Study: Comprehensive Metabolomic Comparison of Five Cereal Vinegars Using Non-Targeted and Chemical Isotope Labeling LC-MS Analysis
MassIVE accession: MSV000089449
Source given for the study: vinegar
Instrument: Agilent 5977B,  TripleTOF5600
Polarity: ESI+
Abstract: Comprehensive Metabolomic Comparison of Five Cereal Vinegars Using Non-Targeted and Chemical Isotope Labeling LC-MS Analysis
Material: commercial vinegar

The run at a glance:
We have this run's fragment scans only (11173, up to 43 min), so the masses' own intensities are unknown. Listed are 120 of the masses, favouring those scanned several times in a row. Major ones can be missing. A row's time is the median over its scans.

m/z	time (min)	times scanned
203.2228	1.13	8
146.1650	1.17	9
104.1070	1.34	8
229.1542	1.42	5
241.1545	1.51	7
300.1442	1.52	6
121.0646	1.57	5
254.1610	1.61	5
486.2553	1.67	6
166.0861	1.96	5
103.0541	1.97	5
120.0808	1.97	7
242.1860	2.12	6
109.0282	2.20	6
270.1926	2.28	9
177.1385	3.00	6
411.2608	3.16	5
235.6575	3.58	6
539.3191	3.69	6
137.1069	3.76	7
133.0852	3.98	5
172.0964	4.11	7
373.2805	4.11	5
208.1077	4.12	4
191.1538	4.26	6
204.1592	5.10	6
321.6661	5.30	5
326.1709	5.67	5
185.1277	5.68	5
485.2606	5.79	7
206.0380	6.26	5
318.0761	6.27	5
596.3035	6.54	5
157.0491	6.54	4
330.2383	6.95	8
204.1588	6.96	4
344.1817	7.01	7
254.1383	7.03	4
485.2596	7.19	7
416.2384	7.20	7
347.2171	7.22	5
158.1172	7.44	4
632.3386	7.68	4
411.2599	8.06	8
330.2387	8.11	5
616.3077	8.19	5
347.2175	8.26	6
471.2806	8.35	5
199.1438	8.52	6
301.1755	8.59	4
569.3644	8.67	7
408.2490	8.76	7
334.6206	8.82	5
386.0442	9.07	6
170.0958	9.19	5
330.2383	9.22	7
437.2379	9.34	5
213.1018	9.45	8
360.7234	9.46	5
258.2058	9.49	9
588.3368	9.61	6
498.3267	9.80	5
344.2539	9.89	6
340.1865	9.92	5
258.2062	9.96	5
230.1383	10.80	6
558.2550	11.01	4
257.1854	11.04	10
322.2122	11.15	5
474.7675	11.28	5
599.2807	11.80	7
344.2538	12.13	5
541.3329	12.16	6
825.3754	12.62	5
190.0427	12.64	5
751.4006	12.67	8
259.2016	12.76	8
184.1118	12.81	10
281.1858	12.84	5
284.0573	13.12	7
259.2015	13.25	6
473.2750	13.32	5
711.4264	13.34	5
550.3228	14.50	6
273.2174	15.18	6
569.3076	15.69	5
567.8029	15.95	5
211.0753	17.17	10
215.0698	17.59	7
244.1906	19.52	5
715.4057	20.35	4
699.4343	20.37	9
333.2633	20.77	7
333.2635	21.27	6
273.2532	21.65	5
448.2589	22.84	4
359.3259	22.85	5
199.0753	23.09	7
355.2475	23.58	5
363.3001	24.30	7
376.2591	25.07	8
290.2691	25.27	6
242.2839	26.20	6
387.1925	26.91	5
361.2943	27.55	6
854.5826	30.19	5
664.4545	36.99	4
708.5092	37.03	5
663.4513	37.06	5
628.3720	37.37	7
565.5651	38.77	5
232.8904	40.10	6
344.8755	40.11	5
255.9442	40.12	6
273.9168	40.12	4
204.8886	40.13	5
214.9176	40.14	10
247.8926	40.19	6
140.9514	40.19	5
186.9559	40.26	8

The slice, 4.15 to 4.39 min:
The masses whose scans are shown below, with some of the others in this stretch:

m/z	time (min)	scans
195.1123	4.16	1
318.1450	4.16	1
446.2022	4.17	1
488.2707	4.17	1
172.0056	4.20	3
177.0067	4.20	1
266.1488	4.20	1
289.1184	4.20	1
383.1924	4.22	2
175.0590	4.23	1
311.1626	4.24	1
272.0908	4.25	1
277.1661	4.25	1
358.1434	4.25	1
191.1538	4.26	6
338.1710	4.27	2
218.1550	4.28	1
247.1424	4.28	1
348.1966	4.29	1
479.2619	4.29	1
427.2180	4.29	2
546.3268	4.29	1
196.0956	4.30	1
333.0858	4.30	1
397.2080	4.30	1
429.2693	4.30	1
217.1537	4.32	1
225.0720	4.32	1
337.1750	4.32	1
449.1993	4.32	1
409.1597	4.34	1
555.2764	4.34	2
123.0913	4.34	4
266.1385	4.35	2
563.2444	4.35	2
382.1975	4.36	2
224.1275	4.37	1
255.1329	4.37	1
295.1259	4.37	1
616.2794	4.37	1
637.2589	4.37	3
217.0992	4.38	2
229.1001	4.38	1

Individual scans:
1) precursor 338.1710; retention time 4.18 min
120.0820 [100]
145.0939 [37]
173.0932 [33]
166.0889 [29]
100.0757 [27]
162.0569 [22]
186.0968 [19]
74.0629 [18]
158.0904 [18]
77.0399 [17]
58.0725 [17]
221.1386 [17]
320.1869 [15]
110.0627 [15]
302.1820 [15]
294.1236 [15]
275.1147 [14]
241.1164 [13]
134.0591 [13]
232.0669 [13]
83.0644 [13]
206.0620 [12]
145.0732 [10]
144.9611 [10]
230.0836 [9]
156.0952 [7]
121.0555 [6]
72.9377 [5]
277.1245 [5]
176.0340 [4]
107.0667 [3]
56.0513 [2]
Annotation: Ion formula probably C16H24N3O5+.

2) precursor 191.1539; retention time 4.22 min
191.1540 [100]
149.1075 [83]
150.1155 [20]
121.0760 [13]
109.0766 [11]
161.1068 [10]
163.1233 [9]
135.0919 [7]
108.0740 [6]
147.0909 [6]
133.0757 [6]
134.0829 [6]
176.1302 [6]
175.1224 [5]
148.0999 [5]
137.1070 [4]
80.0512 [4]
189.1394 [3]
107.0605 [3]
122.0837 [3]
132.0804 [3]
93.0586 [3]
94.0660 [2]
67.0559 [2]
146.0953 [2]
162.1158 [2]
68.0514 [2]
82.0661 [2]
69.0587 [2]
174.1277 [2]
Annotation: Composition C12H19N2+; not identified further. Confidence 0.99.
Fragment ions: m/z 109.0766 C6H9N2+ | m/z 121.0760 C7H9N2+ | m/z 133.0757 C8H9N2+ | m/z 135.0919 C8H11N2+ | m/z 137.1070 C8H13N2+ | m/z 147.0909 C9H11N2+ | m/z 149.1075 C9H13N2+ | m/z 150.1155 C9H14N2+• | m/z 161.1068 C10H13N2+ | m/z 163.1233 C10H15N2+ | m/z 175.1224 C11H15N2+ | m/z 191.1540 precursor

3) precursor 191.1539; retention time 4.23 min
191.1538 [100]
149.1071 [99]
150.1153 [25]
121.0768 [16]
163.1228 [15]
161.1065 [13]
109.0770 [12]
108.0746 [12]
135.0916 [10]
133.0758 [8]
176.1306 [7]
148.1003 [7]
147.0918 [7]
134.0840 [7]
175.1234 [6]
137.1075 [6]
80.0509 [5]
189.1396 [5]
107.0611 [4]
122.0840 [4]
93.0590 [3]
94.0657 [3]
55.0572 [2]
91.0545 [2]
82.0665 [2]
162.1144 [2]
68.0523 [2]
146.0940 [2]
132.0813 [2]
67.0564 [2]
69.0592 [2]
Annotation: Composition C12H19N2+; not identified further. Confidence 0.99.
Fragment ions: m/z 107.0611 C6H7N2+ | m/z 109.0770 C6H9N2+ | m/z 121.0768 C7H9N2+ | m/z 133.0758 C8H9N2+ | m/z 135.0916 C8H11N2+ | m/z 137.1075 C8H13N2+ | m/z 147.0918 C9H11N2+ | m/z 149.1071 C9H13N2+ | m/z 150.1153 C9H14N2+• | m/z 161.1065 C10H13N2+ | m/z 163.1228 C10H15N2+ | m/z 175.1234 C11H15N2+ | m/z 191.1538 precursor

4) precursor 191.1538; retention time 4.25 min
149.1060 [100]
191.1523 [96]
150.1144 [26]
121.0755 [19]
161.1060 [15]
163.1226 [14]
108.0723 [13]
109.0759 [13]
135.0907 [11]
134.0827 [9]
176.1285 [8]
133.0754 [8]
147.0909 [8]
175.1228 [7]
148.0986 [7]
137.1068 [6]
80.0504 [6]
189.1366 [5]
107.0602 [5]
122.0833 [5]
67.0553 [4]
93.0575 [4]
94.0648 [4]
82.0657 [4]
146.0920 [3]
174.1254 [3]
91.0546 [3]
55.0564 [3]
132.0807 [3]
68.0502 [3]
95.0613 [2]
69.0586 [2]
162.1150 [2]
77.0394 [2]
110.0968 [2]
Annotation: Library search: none. Formula: undetermined. Losses from the precursor: C2H4 to 163.1226, C4H8 to 135.0907. Fragments with one fitting formula: 109.0759 C6H9N2+, 80.0504 C5H6N+.

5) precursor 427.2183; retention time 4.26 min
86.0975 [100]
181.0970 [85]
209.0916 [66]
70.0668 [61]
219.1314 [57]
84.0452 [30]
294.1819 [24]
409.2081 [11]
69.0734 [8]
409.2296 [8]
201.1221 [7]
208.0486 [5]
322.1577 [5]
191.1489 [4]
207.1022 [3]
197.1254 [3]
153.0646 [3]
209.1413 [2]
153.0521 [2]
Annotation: Likely formula C19H30N4O7 ([M+H]+, ion C19H31N4O7+). Confidence 0.99. Class: Polypeptides.
Fragment ions: m/z 84.0452 C4H6NO+ | m/z 86.0975 C5H12N+ | m/z 181.0970 C9H13N2O2+ | m/z 209.0916 C10H13N2O3+ | m/z 294.1819 C15H24N3O3+ | m/z 409.2081 C19H29N4O6+

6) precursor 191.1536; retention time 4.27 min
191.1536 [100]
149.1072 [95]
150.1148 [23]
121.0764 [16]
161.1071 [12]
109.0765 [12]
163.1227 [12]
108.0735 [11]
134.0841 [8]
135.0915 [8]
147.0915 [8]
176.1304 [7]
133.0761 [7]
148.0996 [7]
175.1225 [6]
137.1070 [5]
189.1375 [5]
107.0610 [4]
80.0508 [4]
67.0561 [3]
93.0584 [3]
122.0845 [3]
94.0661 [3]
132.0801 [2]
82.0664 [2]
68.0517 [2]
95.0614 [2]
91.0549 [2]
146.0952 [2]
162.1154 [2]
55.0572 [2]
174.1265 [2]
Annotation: Composition C12H19N2+; not identified further. Confidence 0.99.
Fragment ions: m/z 107.0610 C6H7N2+ | m/z 109.0765 C6H9N2+ | m/z 121.0764 C7H9N2+ | m/z 133.0761 C8H9N2+ | m/z 135.0915 C8H11N2+ | m/z 137.1070 C8H13N2+ | m/z 147.0915 C9H11N2+ | m/z 149.1072 C9H13N2+ | m/z 150.1148 C9H14N2+• | m/z 161.1071 C10H13N2+ | m/z 163.1227 C10H15N2+ | m/z 175.1225 C11H15N2+ | m/z 191.1536 precursor

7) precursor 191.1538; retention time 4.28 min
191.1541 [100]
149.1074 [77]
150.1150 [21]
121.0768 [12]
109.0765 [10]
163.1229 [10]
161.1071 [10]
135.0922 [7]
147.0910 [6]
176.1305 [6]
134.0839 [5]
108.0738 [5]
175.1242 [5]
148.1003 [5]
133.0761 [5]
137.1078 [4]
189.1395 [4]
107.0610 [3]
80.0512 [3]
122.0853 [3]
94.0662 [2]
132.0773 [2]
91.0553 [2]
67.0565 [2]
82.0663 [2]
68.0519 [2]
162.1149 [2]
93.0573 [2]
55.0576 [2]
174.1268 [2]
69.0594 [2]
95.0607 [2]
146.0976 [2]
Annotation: Composition C12H19N2+; not identified further. Confidence 0.99.
Fragment ions: m/z 107.0610 C6H7N2+ | m/z 109.0765 C6H9N2+ | m/z 121.0768 C7H9N2+ | m/z 133.0761 C8H9N2+ | m/z 135.0922 C8H11N2+ | m/z 137.1078 C8H13N2+ | m/z 147.0910 C9H11N2+ | m/z 149.1074 C9H13N2+ | m/z 150.1150 C9H14N2+• | m/z 161.1071 C10H13N2+ | m/z 163.1229 C10H15N2+ | m/z 175.1242 C11H15N2+ | m/z 191.1541 precursor

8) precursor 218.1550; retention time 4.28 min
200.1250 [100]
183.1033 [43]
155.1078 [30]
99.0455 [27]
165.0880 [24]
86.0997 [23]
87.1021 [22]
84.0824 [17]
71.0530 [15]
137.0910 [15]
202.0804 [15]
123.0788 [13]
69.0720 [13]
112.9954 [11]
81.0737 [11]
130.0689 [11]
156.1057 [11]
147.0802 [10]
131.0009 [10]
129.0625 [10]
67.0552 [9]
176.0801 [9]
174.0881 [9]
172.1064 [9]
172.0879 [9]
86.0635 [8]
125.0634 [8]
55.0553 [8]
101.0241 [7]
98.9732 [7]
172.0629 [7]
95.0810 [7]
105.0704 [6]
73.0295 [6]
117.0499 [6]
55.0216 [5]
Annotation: Ion formula probably C14H20NO+. The call may need more than this one scan. Much of the strong signal is not assigned to this ion.

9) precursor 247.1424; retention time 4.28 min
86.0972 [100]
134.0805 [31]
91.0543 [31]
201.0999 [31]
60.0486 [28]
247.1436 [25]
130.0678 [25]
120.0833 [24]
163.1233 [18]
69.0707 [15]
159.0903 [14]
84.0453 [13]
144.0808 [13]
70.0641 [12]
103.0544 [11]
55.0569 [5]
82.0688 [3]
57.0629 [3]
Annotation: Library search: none. Formula: undetermined. Fragments with one fitting formula: 144.0808 C10H10N+, 103.0544 C8H7+, 91.0543 C7H7+, 86.0972 C5H12N+, 84.0453 C4H6NO+, 70.0641 C4H8N+, 69.0707 C5H9+. Possible markers: 91.0543 (benzyl or tropylium), 86.0972 (leucine or isoleucine immonium).

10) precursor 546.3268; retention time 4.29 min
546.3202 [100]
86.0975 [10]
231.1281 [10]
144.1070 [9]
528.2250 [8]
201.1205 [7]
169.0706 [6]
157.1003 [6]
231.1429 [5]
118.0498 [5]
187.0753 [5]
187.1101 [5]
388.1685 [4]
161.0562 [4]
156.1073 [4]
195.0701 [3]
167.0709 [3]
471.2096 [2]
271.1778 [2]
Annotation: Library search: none. Formula: undetermined. Fragments with one fitting formula: 118.0498 C4H8NO3+, 86.0975 C5H12N+. Possible markers: 86.0975 (leucine or isoleucine immonium).

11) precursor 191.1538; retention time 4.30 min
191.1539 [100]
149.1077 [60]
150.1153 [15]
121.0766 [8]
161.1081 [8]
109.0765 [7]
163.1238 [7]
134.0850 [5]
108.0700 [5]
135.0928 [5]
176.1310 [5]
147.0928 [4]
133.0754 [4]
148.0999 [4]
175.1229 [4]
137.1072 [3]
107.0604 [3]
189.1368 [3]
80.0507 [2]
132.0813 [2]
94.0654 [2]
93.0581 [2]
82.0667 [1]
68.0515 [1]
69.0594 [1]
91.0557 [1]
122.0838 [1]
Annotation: Composition C12H19N2+; not identified further. Confidence 0.99.
Fragment ions: m/z 107.0604 C6H7N2+ | m/z 109.0765 C6H9N2+ | m/z 121.0766 C7H9N2+ | m/z 133.0754 C8H9N2+ | m/z 135.0928 C8H11N2+ | m/z 137.1072 C8H13N2+ | m/z 147.0928 C9H11N2+ | m/z 149.1077 C9H13N2+ | m/z 150.1153 C9H14N2+• | m/z 161.1081 C10H13N2+ | m/z 163.1238 C10H15N2+ | m/z 175.1229 C11H15N2+ | m/z 191.1539 precursor

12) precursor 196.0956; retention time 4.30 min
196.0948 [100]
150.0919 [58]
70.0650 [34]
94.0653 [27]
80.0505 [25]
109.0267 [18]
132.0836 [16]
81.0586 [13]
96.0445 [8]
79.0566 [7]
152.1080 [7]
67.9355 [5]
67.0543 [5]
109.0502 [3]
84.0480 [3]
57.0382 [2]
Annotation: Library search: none. Formula candidates: C10H14NO3+, score 0.89. If right, neutral C10H13NO3, [M+H]+. Assuming C10H14NO3+: fragments: 152.1080 C9H14NO+, 150.0919 C9H12NO+, 96.0445 C5H6NO+, 94.0653 C6H8N+, 80.0505 C5H6N+, 70.0650 C4H8N+, 67.0543 C5H7+. Losses from the precursor: CH2O2 to 150.0919.

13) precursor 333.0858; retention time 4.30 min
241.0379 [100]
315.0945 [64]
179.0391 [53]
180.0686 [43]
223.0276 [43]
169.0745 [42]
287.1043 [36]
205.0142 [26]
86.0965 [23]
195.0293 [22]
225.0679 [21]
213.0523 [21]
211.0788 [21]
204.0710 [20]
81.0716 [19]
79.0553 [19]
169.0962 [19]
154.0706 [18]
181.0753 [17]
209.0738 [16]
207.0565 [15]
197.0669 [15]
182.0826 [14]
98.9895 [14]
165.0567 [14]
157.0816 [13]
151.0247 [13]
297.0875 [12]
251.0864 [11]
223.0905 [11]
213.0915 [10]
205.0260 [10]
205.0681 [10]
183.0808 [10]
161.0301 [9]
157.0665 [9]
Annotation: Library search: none. Formula: undetermined. Fragments with one fitting formula: 86.0965 C5H12N+, 79.0553 C6H7+. Possible markers: 86.0965 (leucine or isoleucine immonium).

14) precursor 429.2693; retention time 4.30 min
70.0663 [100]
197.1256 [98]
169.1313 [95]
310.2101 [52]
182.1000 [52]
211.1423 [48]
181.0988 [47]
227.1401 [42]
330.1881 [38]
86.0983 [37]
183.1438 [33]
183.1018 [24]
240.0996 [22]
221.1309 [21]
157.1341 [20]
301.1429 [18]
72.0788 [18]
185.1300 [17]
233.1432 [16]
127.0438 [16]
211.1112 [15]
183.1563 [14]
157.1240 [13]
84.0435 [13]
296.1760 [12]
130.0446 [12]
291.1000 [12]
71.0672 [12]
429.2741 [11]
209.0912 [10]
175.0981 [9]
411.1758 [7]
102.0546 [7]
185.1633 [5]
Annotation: Ion formula probably C20H37N4O6+. Confidence 0.55.
Fragment ions: m/z 70.0663 C4H8N+ | m/z 102.0546 C4H8NO2+ | m/z 157.1341 C8H17N2O+ | m/z 175.0981 C9H11N4+ | m/z 185.1300 C9H17N2O2+ | m/z 197.1256 C5H17N4O4+ | m/z 209.0912 C10H13N2O3+ | m/z 211.1112 C15H15O+ | m/z 227.1401 C11H19N2O3+ | m/z 296.1760 C18H22N3O+ | m/z 330.1881 C14H26N4O5+• | m/z 429.2741 precursor

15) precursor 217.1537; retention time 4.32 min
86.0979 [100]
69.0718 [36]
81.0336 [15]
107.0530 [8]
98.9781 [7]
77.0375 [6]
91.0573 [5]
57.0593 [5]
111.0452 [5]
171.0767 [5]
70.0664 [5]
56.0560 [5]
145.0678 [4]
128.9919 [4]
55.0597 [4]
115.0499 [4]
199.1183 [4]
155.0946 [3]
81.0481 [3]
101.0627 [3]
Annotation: Likely formula C10H20N2O3 ([M+H]+, ion C10H21N2O3+).

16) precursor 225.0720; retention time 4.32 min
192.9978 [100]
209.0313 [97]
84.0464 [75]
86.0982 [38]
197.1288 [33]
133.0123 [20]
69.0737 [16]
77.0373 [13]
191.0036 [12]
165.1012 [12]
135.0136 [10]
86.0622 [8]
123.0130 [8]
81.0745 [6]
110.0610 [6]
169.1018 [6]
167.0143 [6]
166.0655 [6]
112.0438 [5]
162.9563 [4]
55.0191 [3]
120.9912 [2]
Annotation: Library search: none. Formula: undetermined. Fragments with one fitting formula: 110.0610 C6H8NO+.

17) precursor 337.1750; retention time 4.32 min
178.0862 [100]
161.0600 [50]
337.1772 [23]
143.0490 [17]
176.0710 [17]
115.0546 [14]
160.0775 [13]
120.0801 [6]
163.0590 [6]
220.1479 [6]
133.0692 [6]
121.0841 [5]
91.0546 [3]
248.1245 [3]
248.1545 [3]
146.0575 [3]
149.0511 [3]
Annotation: Likely formula C17H24N2O5 ([M+H]+, ion C17H25N2O5+). Confidence 0.98. Class: Carboxylic acids and derivatives.
Fragment ions: m/z 115.0546 C9H7+ | m/z 120.0801 C8H10N+ | m/z 143.0490 C10H7O+ | m/z 161.0600 C10H9O2+ | m/z 176.0710 C10H10NO2+ | m/z 178.0862 C10H12NO2+ | m/z 337.1772 precursor
Ranked candidates for C17H24N2O5 [M+H]+: CCC(C)C(NC(=O)C1Cc2cc(O)c(O)cc2C(C)N1)C(=O)O (in silico), p=7% | CC(C)CC(NC(=O)C1Cc2cc(O)c(O)cc2C(C)N1)C(=O)O (in silico), p=3% | something else, p=90%

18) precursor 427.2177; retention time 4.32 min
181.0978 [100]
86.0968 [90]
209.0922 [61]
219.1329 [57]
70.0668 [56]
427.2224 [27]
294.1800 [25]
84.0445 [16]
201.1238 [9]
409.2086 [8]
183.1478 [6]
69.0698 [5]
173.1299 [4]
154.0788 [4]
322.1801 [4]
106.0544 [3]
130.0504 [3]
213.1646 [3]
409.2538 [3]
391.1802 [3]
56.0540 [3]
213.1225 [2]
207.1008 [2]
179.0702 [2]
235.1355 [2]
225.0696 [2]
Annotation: Likely formula C19H30N4O7 ([M+H]+, ion C19H31N4O7+). Confidence 0.99. Class: Polypeptides.
Fragment ions: m/z 69.0698 C5H9+ | m/z 84.0445 C4H6NO+ | m/z 86.0968 C5H12N+ | m/z 173.1299 C8H17N2O2+ | m/z 181.0978 C9H13N2O2+ | m/z 201.1238 C9H17N2O3+ | m/z 209.0922 C10H13N2O3+ | m/z 219.1329 C9H19N2O4+ | m/z 294.1800 C15H24N3O3+ | m/z 409.2086 C19H29N4O6+ | m/z 427.2224 precursor

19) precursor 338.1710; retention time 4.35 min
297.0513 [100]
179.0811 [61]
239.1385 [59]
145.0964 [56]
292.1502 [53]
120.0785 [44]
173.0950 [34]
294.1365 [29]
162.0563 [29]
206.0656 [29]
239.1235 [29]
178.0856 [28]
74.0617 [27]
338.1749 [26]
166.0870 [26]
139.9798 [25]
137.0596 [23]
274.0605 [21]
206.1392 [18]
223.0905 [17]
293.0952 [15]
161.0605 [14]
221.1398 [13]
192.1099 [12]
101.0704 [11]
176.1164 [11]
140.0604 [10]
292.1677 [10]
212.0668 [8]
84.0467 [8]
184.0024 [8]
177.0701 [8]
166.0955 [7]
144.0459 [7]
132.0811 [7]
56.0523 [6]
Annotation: Ion formula probably C16H24N3O5+. Confidence 0.59.
Fragment ions: m/z 101.0704 C4H9N2O+ | m/z 132.0811 C9H10N+ | m/z 137.0596 C8H9O2+ | m/z 145.0964 C6H13N2O2+ | m/z 161.0605 C10H9O2+ | m/z 162.0563 C9H8NO2+ | m/z 166.0870 C9H12NO2+ | m/z 173.0950 C10H11N3+• | m/z 177.0701 C14H9+ | m/z 178.0856 C10H12NO2+ | m/z 179.0811 C9H11N2O2+ | m/z 206.1392 C9H20NO4+ | m/z 212.0668 C8H10N3O4+ | m/z 221.1398 C10H21O5+ | m/z 239.1385 C12H19N2O3+ | m/z 292.1677 C15H22N3O3+ | m/z 338.1749 precursor
Ranked candidates for C16H23N3O5 [M+H]+: Thr-Ala-Phe, CC(NC(=O)C(N)C(C)O)C(=O)NC(Cc1ccccc1)C(=O)O, p=19% | Ala-Thr-Phe, CC(N)C(=O)NC(C(=O)NC(Cc1ccccc1)C(=O)O)C(C)O, p=4% | Thr-Phe-Ala, CC(NC(=O)C(Cc1ccccc1)NC(=O)C(N)C(C)O)C(=O)O, p=3% | CC(NC(=O)C(N)CCO)C(=O)NC(Cc1ccccc1)C(=O)O (in silico), p=3% | something else, p=71%

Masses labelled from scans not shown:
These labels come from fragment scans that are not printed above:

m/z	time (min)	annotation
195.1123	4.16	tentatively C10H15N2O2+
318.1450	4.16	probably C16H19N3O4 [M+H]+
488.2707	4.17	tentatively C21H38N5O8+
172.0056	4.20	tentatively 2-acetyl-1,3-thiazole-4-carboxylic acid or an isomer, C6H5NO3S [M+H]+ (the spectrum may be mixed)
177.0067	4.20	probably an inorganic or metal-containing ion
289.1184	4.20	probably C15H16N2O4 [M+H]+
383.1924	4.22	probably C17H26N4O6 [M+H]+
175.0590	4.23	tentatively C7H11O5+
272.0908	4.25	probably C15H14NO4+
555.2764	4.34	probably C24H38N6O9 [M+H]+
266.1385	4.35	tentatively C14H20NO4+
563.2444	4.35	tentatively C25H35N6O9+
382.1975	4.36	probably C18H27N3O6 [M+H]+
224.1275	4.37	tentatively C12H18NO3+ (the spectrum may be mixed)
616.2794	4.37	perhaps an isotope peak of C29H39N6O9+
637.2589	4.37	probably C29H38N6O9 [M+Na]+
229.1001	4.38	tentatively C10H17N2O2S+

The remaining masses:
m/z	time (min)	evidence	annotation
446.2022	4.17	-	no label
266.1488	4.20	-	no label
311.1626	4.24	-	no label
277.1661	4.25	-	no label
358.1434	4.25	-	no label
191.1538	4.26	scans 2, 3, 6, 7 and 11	C12H19N2+
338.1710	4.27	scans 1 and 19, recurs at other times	tentatively C16H24N3O5+ (perhaps background, or a peak's tail)
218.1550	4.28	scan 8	tentatively C14H20NO+ (the spectrum may be mixed)
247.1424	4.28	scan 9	no label
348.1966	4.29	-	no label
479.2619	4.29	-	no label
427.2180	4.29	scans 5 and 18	probably C19H30N4O7 [M+H]+
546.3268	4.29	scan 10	no label
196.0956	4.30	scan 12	no label
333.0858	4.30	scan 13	no label
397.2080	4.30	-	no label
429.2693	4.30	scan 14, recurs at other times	tentatively C20H37N4O6+ (perhaps background, or a peak's tail)
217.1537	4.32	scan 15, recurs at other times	probably C10H20N2O3 [M+H]+ (perhaps background, or a peak's tail)
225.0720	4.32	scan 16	no label
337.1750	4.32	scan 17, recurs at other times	probably C17H24N2O5 [M+H]+ (perhaps background, or a peak's tail)
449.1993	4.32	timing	probably [M+Na]+ of the molecule that gives 427.2180 (C19H30N4O7)
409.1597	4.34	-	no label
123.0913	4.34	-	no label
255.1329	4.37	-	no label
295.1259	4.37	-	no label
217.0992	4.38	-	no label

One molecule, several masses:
- At 4.29 min, 2 masses probably come from one molecule, C19H30N4O7: 427.2180 [M+H]+ and 449.1993 [M+Na]+.